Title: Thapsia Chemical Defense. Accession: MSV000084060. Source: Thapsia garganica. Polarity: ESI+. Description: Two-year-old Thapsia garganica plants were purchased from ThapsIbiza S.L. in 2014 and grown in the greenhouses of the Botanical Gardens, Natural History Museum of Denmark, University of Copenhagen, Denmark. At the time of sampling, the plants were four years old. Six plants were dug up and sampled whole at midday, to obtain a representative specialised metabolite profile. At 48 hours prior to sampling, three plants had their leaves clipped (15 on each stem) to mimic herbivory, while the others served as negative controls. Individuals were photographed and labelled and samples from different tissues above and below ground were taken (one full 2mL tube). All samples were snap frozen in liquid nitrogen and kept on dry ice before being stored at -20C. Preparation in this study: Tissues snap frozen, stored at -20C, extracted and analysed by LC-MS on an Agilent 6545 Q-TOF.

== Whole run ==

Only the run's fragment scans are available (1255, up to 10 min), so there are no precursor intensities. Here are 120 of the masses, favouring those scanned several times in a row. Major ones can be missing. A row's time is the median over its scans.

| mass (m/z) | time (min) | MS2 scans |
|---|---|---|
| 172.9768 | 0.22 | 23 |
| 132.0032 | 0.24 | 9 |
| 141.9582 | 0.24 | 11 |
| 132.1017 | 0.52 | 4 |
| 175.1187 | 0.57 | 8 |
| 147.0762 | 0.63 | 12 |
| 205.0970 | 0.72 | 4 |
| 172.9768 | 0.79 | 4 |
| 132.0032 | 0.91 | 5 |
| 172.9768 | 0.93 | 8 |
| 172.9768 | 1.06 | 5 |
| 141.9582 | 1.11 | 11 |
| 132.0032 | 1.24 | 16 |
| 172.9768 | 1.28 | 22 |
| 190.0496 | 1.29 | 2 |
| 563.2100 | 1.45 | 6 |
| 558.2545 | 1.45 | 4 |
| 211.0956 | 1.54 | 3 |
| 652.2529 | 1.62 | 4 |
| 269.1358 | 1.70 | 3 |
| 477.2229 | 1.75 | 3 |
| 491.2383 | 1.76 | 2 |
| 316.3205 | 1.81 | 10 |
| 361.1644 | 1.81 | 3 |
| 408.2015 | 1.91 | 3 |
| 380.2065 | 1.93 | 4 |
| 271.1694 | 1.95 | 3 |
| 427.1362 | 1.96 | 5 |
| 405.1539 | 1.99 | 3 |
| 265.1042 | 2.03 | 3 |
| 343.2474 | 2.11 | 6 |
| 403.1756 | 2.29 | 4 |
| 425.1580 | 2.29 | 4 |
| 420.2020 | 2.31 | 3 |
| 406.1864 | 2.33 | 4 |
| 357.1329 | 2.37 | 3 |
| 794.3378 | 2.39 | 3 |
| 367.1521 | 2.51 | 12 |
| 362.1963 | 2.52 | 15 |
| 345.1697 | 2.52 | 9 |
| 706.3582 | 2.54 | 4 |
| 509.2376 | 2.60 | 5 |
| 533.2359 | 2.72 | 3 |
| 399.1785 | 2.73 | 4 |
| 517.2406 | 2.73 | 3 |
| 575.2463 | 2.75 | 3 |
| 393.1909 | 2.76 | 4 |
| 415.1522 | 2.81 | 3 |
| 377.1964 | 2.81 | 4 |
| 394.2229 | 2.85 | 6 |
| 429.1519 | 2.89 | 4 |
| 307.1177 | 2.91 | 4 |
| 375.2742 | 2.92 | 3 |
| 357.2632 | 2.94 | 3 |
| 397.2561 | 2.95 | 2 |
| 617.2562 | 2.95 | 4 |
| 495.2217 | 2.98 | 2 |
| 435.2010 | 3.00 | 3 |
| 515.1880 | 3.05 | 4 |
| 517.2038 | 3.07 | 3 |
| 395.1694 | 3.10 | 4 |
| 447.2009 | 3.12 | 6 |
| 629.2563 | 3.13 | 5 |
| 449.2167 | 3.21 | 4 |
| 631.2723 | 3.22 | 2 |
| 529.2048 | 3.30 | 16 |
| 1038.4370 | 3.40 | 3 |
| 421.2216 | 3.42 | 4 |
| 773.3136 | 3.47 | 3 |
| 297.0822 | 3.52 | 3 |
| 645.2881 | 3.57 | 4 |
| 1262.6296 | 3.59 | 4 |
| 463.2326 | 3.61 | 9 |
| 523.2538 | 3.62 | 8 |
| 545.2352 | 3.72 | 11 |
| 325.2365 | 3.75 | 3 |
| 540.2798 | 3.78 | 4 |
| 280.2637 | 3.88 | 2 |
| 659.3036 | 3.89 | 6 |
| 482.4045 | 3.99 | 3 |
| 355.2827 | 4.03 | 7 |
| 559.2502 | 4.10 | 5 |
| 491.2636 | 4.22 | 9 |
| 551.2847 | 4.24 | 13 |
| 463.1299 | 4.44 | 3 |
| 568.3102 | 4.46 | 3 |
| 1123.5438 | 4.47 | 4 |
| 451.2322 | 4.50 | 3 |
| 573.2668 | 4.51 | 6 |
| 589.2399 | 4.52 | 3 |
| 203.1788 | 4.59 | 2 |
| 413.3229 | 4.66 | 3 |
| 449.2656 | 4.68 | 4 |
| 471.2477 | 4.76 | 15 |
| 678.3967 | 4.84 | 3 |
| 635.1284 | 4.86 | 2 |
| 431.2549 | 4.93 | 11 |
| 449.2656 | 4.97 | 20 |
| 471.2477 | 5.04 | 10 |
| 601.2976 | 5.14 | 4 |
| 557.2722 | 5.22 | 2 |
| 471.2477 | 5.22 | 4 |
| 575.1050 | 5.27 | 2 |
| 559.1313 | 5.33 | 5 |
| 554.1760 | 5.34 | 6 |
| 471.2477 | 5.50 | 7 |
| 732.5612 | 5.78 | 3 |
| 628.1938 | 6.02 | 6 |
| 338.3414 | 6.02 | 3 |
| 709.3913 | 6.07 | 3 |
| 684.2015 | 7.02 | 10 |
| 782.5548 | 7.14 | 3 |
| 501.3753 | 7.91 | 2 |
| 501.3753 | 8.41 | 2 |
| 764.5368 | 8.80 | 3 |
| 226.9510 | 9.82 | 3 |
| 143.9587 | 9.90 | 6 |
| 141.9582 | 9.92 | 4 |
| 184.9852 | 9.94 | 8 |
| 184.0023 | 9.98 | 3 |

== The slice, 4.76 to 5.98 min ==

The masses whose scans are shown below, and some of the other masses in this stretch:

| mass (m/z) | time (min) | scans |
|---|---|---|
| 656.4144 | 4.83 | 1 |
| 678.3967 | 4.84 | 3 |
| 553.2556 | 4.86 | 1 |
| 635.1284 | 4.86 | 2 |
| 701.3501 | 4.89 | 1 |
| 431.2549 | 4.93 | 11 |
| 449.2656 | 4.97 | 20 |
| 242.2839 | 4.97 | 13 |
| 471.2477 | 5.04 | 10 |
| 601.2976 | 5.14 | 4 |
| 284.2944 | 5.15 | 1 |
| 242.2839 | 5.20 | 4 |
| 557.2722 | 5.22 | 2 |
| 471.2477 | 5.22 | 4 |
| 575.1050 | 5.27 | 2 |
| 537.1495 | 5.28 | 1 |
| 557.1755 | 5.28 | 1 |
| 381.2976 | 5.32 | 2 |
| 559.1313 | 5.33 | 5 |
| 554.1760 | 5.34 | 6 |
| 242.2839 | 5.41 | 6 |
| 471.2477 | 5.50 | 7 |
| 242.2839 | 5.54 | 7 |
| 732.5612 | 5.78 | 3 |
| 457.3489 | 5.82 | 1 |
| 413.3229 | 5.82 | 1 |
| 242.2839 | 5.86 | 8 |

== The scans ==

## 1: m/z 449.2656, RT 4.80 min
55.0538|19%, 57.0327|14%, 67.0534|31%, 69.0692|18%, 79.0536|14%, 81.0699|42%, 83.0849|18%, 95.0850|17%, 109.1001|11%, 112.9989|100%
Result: Tentatively CCCCCC=CCC=CCCCCCCCC(=O)OCC(O)COP(=O)(O)OC or a related isomer (C22H41O7P, [M+H]+). Confidence 0.52. Class: Glycerophospholipids.
Peak assignments:
- 112.9989 CH6O4P+
- 109.1001 C8H13+
- 95.0850 C7H11+
- 83.0849 C6H11+
- 81.0699 C6H9+
- 79.0536 C6H7+
- 69.0692 C5H9+
- 67.0534 C5H7+
- 57.0327 C3H5O+
- 55.0538 C4H7+
Ranked candidates for C22H41O7P [M+H]+:
- CCCCCC=CCC=CCCCCCCCC(=O)OCC(O)COP(=O)(O)OC 0.45
- other 0.55

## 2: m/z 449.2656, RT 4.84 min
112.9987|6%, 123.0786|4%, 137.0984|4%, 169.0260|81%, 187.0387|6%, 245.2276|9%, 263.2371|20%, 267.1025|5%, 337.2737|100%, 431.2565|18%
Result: Tentatively CCCCCC=CCC=CCCCCCCCC(=O)OCC(O)COP(=O)(O)OC or a related isomer (C22H41O7P, [M+H]+). Confidence 0.53.
Peak assignments:
- 431.2565 C22H40O6P+
- 337.2737 C21H37O3+
- 263.2371 C18H31O+
- 187.0387 C11H7O3+
- 169.0260 C4H10O5P+
- 112.9987 CH6O4P+
Ranked candidates for C22H41O7P [M+H]+:
- CCCCCC=CCC=CCCCCCCCC(=O)OCC(O)COP(=O)(O)OC 0.43
- CCCCCC=CCC=CCCCCCCCC(=O)OC(CO)COP(=O)(O)OC (in silico) 0.05
- other 0.52

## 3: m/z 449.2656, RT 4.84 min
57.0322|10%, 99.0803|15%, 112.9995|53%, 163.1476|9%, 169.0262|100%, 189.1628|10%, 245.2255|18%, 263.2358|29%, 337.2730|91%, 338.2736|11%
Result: Likely formula C22H41O7P ([M+H]+, ion C22H42O7P+). Confidence 0.90. Class: Glycerophospholipids.
Peak assignments:
- 337.2730 C21H37O3+
- 263.2358 C18H31O+
- 245.2255 C18H29+
- 189.1628 C14H21+
- 169.0262 C4H10O5P+
- 163.1476 C12H19+
- 112.9995 CH6O4P+
- 99.0803 C6H11O+
- 57.0322 C3H5O+
Ranked candidates for C22H41O7P [M+H]+:
- CCCCCC=CCC=CCCCCCCCC(=O)OCC(O)COP(=O)(O)OC 0.48
- CCCCCC=CCC=CCCCCCCCC(=O)OC(CO)COP(=O)(O)OC (in silico) 0.05
- other 0.47

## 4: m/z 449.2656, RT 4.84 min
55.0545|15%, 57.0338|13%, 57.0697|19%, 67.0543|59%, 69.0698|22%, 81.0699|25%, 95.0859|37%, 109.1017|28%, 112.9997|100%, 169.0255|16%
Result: Tentatively CCCCCC=CCC=CCCCCCCCC(=O)OCC(O)COP(=O)(O)OC or a related isomer (C22H41O7P, [M+H]+). Confidence 0.52.
Peak assignments:
- 169.0255 C4H10O5P+
- 112.9997 CH6O4P+
- 109.1017 C8H13+
- 95.0859 C7H11+
- 81.0699 C6H9+
- 69.0698 C5H9+
- 67.0543 C5H7+
- 57.0697 C4H9+
- 57.0338 C3H5O+
- 55.0545 C4H7+
Ranked candidates for C22H41O7P [M+H]+:
- CCCCCC=CCC=CCCCCCCCC(=O)OCC(O)COP(=O)(O)OC 0.46
- other 0.54

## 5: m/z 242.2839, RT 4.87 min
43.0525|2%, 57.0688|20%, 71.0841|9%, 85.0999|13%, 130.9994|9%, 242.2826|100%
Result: Composition C16H36N+; not identified further. Confidence 1.00.
Peak assignments:
- 242.2826 precursor
- 85.0999 C6H13+
- 71.0841 C5H11+
- 57.0688 C4H9+

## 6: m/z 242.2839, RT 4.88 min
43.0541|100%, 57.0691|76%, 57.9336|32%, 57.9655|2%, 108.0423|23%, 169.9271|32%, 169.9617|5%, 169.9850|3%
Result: Composition C16H36N+; not identified further. Confidence 0.99. Class: Organonitrogen compounds.
Peak assignments:
- 57.0691 C4H9+
- 43.0541 C3H7+

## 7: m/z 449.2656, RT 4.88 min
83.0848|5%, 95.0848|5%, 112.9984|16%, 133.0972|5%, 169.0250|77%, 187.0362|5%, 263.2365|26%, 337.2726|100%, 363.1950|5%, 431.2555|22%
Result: Tentatively CCCCCC=CCC=CCCCCCCCC(=O)OCC(O)COP(=O)(O)OC or a related isomer (C22H41O7P, [M+H]+). Confidence 0.52. Class: Glycerophospholipids.
Peak assignments:
- 431.2555 C22H40O6P+
- 337.2726 C21H37O3+
- 263.2365 C18H31O+
- 187.0362 C4H12O6P+
- 169.0250 C4H10O5P+
- 112.9984 CH6O4P+
- 95.0848 C7H11+
- 83.0848 C6H11+
Ranked candidates for C22H41O7P [M+H]+:
- CCCCCC=CCC=CCCCCCCCC(=O)OCC(O)COP(=O)(O)OC 0.34
- CCCCCC=CCC=CCCCCCCCC(=O)OC(CO)COP(=O)(O)OC (in silico) 0.04
- other 0.62

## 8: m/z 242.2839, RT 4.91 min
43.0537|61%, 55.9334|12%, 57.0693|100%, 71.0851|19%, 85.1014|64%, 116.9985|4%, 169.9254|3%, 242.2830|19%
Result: Composition C16H36N+; not identified further. Confidence 1.00. Class: Organonitrogen compounds.
Peak assignments:
- 242.2830 precursor
- 85.1014 C6H13+
- 71.0851 C5H11+
- 57.0693 C4H9+
- 43.0537 C3H7+

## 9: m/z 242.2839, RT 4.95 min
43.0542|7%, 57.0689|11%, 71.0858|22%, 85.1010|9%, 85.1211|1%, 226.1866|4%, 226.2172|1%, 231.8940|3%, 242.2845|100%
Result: Composition C16H36N+; not identified further. Confidence 1.00. Class: Organonitrogen compounds.
Peak assignments:
- 242.2845 precursor
- 85.1010 C6H13+
- 71.0858 C5H11+
- 57.0689 C4H9+
- 43.0542 C3H7+

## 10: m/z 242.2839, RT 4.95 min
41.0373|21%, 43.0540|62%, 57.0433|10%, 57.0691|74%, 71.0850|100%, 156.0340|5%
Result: Composition C16H36N+; not identified further. Confidence 1.00. Class: Organonitrogen compounds.
Peak assignments:
- 71.0850 C5H11+
- 57.0691 C4H9+
- 43.0540 C3H7+
- 41.0373 C3H5+

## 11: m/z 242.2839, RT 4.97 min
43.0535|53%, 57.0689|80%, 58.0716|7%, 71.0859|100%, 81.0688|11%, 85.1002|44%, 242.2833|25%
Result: Composition C16H36N+; not identified further. Confidence 1.00.
Peak assignments:
- 242.2833 precursor
- 85.1002 C6H13+
- 71.0859 C5H11+
- 57.0689 C4H9+
- 43.0535 C3H7+

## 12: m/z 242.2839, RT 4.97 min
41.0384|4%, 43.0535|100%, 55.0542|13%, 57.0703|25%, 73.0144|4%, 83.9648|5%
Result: Composition C16H36N+; not identified further. Confidence 1.00.
Peak assignments:
- 57.0703 C4H9+
- 55.0542 C4H7+
- 43.0535 C3H7+
- 41.0384 C3H5+

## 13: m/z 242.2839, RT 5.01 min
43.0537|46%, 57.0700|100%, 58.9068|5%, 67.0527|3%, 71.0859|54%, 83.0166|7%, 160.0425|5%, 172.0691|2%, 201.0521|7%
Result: Composition C16H36N+; not identified further. Confidence 1.00. Class: Organonitrogen compounds.
Peak assignments:
- 71.0859 C5H11+
- 57.0700 C4H9+
- 43.0537 C3H7+

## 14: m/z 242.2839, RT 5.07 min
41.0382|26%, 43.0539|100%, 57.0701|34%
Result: Composition C16H36N+; not identified further. Confidence 1.00. Class: Organonitrogen compounds.
Peak assignments:
- 57.0701 C4H9+
- 43.0539 C3H7+
- 41.0382 C3H5+

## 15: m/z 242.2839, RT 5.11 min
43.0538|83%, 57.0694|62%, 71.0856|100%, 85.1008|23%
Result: Composition C16H36N+; not identified further. Confidence 1.00. Class: Organonitrogen compounds.
Peak assignments:
- 85.1008 C6H13+
- 71.0856 C5H11+
- 57.0694 C4H9+
- 43.0538 C3H7+

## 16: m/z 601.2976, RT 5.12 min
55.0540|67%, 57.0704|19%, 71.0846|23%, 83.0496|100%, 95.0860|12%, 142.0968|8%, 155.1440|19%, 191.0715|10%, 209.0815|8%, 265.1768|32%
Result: Likely formula C31H46O10 ([M+Na]+, ion C31H46NaO10+). Confidence 0.90.
Peak assignments:
- 265.1768 C14H26NaO3+
- 209.0815 C11H13O4+
- 95.0860 C7H11+
- 83.0496 C5H7O+
- 71.0846 C5H11+
- 57.0704 C4H9+
- 55.0540 C4H7+
Ranked candidates for C31H46O10 [M+Na]+:
- CC=C(C)C(=O)OC(c1cc(OC)c2c(c1)OCO2)C(C)OC(=O)C(C)(O)C(C)OC(=O)CCCCCCCCC (in silico) 0.22
- other 0.78

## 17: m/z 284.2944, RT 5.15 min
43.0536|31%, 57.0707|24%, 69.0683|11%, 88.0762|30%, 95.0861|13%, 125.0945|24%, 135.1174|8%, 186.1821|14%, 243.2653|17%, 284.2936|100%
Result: Composition C18H38NO+; not identified further. Confidence 0.99.
Peak assignments:
- 284.2936 precursor
- 135.1174 C10H15+
- 95.0861 C7H11+
- 88.0762 C4H10NO+
- 57.0707 C4H9+
- 43.0536 C3H7+

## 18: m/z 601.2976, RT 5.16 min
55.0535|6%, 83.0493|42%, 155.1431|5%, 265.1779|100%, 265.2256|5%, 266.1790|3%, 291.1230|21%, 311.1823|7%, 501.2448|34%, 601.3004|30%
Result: Likely formula C31H46O10 ([M+Na]+, ion C31H46NaO10+). Confidence 0.92.
Peak assignments:
- 601.3004 precursor
- 291.1230 C16H19O5+
- 155.1431 C10H19O+
- 83.0493 C5H7O+
- 55.0535 C4H7+
Ranked candidates for C31H46O10 [M+Na]+:
- CC=C(C)C(=O)OC(c1cc(OC)c2c(c1)OCO2)C(C)OC(=O)C(C)(O)C(C)OC(=O)CCCCCCCCC (in silico) 0.22
- other 0.78

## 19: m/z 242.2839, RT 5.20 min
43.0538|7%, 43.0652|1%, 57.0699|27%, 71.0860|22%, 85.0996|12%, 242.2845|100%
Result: Composition C16H36N+; not identified further. Confidence 1.00. Class: Organonitrogen compounds.
Peak assignments:
- 242.2845 precursor
- 71.0860 C5H11+
- 57.0699 C4H9+
- 43.0538 C3H7+

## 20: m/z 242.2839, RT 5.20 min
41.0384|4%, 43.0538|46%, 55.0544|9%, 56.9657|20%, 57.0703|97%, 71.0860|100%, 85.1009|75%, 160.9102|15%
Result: Composition C16H36N+; not identified further. Confidence 1.00. Class: Organonitrogen compounds.
Peak assignments:
- 85.1009 C6H13+
- 71.0860 C5H11+
- 57.0703 C4H9+
- 55.0544 C4H7+
- 43.0538 C3H7+
- 41.0384 C3H5+

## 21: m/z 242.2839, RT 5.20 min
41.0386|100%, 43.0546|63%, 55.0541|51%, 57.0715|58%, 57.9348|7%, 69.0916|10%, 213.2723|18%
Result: Composition C16H36N+; not identified further. Confidence 1.00. Class: Organonitrogen compounds.
Peak assignments:
- 55.0541 C4H7+
- 43.0546 C3H7+
- 41.0386 C3H5+

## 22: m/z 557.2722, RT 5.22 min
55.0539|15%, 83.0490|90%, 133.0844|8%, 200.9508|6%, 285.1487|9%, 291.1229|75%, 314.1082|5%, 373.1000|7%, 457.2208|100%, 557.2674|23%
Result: Likely formula C29H42O9 ([M+Na]+, ion C29H42NaO9+). Confidence 0.91.
Peak assignments:
- 557.2674 precursor
- 291.1229 C16H19O5+
- 285.1487 C18H21O3+
- 133.0844 C6H13O3+
- 83.0490 C5H7O+
- 55.0539 C4H7+

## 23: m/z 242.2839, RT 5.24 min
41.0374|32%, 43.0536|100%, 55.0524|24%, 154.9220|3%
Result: Composition C16H36N+; not identified further. Confidence 1.00.
Peak assignments:
- 43.0536 C3H7+
- 41.0374 C3H5+

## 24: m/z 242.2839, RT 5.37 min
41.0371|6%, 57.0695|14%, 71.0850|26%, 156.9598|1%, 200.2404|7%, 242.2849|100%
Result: Composition C16H36N+; not identified further. Confidence 1.00.
Peak assignments:
- 242.2849 precursor
- 71.0850 C5H11+
- 57.0695 C4H9+

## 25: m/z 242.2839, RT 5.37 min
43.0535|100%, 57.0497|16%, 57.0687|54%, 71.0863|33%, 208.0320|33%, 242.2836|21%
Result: Composition C16H36N+; not identified further. Confidence 1.00. Class: Organonitrogen compounds.
Peak assignments:
- 242.2836 precursor
- 71.0863 C5H11+
- 57.0687 C4H9+
- 43.0535 C3H7+

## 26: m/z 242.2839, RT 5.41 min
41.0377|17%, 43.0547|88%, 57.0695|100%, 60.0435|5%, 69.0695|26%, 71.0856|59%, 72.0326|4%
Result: Composition C16H36N+; not identified further. Confidence 1.00. Class: Organonitrogen compounds.
Peak assignments:
- 71.0856 C5H11+
- 69.0695 C5H9+
- 57.0695 C4H9+
- 43.0547 C3H7+
- 41.0377 C3H5+

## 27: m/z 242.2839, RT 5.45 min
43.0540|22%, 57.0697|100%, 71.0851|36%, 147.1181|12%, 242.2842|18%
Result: Composition C16H36N+; not identified further. Confidence 1.00. Class: Organonitrogen compounds.
Peak assignments:
- 242.2842 precursor
- 71.0851 C5H11+
- 57.0697 C4H9+
- 43.0540 C3H7+

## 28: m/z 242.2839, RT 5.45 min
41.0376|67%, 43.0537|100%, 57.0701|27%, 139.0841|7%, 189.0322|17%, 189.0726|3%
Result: Composition C16H36N+; not identified further. Confidence 1.00. Class: Organonitrogen compounds.
Peak assignments:
- 57.0701 C4H9+
- 43.0537 C3H7+
- 41.0376 C3H5+

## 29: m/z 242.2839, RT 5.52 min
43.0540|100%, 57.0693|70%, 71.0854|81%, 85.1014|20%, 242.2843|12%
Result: Composition C16H36N+; not identified further. Confidence 1.00. Class: Organonitrogen compounds.
Peak assignments:
- 242.2843 precursor
- 85.1014 C6H13+
- 71.0854 C5H11+
- 57.0693 C4H9+
- 43.0540 C3H7+

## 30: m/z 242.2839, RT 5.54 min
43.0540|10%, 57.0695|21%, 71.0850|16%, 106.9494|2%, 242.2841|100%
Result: Composition C16H36N+; not identified further. Confidence 1.00. Class: Organonitrogen compounds.
Peak assignments:
- 242.2841 precursor
- 71.0850 C5H11+
- 57.0695 C4H9+
- 43.0540 C3H7+

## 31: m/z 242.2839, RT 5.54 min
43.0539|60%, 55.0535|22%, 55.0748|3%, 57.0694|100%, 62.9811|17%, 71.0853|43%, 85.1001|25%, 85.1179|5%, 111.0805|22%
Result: Composition C16H36N+; not identified further. Confidence 1.00. Class: Organonitrogen compounds.
Peak assignments:
- 85.1001 C6H13+
- 71.0853 C5H11+
- 57.0694 C4H9+
- 55.0535 C4H7+
- 43.0539 C3H7+

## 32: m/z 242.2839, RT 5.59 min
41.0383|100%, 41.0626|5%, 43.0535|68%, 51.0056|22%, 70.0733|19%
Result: Composition C16H36N+; not identified further. Confidence 0.99. Class: Organonitrogen compounds.
Peak assignments:
- 43.0535 C3H7+
- 41.0383 C3H5+

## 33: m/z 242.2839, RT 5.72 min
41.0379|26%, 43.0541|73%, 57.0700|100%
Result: Composition C16H36N+; not identified further. Confidence 1.00.
Peak assignments:
- 57.0700 C4H9+
- 43.0541 C3H7+
- 41.0379 C3H5+

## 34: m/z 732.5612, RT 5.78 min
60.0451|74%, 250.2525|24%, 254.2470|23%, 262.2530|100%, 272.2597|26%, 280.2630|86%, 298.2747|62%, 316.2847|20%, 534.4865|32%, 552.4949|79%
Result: Likely formula C40H77NO10 ([M+H]+, ion C40H78NO10+). Confidence 0.94.
Peak assignments:
- 552.4949 C34H66NO4+
- 534.4865 C34H64NO3+
- 316.2847 C18H38NO3+
- 298.2747 C18H36NO2+
- 280.2630 C18H34NO+
- 262.2530 C18H32N+
- 254.2470 C16H32NO+
- 250.2525 C17H32N+
- 60.0451 C2H6NO+

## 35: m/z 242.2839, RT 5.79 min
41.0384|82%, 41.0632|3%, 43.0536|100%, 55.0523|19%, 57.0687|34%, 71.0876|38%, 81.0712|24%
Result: Composition C16H36N+; not identified further. Confidence 1.00. Class: Organonitrogen compounds.
Peak assignments:
- 57.0687 C4H9+
- 43.0536 C3H7+
- 41.0384 C3H5+

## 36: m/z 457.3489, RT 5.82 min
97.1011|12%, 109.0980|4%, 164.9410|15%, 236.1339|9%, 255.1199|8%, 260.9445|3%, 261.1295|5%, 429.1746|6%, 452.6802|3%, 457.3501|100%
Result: Low-mass fragments fit 97.1011 C7H13+. Formula: undetermined. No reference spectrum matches.

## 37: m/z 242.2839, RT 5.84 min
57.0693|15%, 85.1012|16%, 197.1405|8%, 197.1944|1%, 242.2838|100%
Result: Composition C16H36N+; not identified further. Confidence 1.00. Class: Organonitrogen compounds.
Peak assignments:
- 242.2838 precursor
- 85.1012 C6H13+
- 57.0693 C4H9+

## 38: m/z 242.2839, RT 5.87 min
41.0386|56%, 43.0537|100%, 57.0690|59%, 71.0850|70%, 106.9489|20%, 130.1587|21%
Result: Composition C16H36N+; not identified further. Confidence 1.00. Class: Organonitrogen compounds.
Peak assignments:
- 130.1587 C8H20N+
- 71.0850 C5H11+
- 57.0690 C4H9+
- 43.0537 C3H7+
- 41.0386 C3H5+

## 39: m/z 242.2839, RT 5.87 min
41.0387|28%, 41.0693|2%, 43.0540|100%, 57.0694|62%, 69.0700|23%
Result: Composition C16H36N+; not identified further. Confidence 1.00. Class: Organonitrogen compounds.
Peak assignments:
- 69.0700 C5H9+
- 57.0694 C4H9+
- 43.0540 C3H7+
- 41.0387 C3H5+

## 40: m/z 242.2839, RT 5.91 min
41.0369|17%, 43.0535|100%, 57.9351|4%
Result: Composition C16H36N+; not identified further. Confidence 1.00. Class: Organonitrogen compounds.
Peak assignments:
- 43.0535 C3H7+

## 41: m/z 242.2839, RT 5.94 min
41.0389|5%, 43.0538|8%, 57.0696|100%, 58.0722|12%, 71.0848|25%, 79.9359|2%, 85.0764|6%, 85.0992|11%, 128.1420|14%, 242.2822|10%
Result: Composition C16H36N+; not identified further. Confidence 1.00.
Peak assignments:
- 242.2822 precursor
- 128.1420 C8H18N+
- 71.0848 C5H11+
- 57.0696 C4H9+
- 43.0538 C3H7+
- 41.0389 C3H5+

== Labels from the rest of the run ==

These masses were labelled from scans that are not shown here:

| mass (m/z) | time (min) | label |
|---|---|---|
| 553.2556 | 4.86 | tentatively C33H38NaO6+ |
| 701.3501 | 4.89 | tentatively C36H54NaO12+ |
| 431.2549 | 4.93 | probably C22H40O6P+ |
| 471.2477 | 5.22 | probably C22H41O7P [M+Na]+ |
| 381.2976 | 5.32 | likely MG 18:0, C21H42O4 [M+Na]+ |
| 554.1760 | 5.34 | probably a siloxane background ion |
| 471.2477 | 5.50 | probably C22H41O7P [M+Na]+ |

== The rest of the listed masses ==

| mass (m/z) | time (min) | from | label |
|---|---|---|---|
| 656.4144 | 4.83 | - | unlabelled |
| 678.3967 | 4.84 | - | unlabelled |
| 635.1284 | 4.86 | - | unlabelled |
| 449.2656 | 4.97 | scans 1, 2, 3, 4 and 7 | tentatively CCCCCC=CCC=CCCCCCCCC(=O)OCC(O)COP(=O)(O)OC or an isomer, C22H41O7P [M+H]+ |
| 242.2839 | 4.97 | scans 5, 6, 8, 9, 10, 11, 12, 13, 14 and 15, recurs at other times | C16H36N+ (perhaps background, or a peak's tail) |
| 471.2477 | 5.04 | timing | probably [M+Na]+ of the molecule that gives 449.2656 (tentatively CCCCCC=CCC=CCCCCCCCC(=O)OCC(O)COP(=O)(O)OC or an isomer) |
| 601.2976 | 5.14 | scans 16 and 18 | probably C31H46O10 [M+Na]+ |
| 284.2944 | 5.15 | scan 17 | C18H38NO+ |
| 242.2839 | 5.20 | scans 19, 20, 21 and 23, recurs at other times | C16H36N+ (perhaps background, or a peak's tail) |
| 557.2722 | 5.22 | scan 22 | probably C29H42O9 [M+Na]+ |
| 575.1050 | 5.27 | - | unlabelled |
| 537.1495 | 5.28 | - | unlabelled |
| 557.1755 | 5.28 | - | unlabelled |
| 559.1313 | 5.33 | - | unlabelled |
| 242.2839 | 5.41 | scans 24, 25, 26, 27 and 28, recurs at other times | C16H36N+ (perhaps background, or a peak's tail) |
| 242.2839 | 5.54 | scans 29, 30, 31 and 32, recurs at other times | C16H36N+ (perhaps background, or a peak's tail) |
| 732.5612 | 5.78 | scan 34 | probably C40H77NO10 [M+H]+ |
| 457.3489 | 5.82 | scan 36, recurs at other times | unlabelled (perhaps background, or a peak's tail) |
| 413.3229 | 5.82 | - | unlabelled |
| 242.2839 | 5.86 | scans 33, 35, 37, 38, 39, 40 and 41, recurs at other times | C16H36N+ (perhaps background, or a peak's tail) |

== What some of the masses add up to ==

- At 4.97 min, 2 masses probably come from one molecule, tentatively CCCCCC=CCC=CCCCCCCCC(=O)OCC(O)COP(=O)(O)OC or an isomer (C22H41O7P): 449.2656 [M+H]+ and 471.2477 [M+Na]+.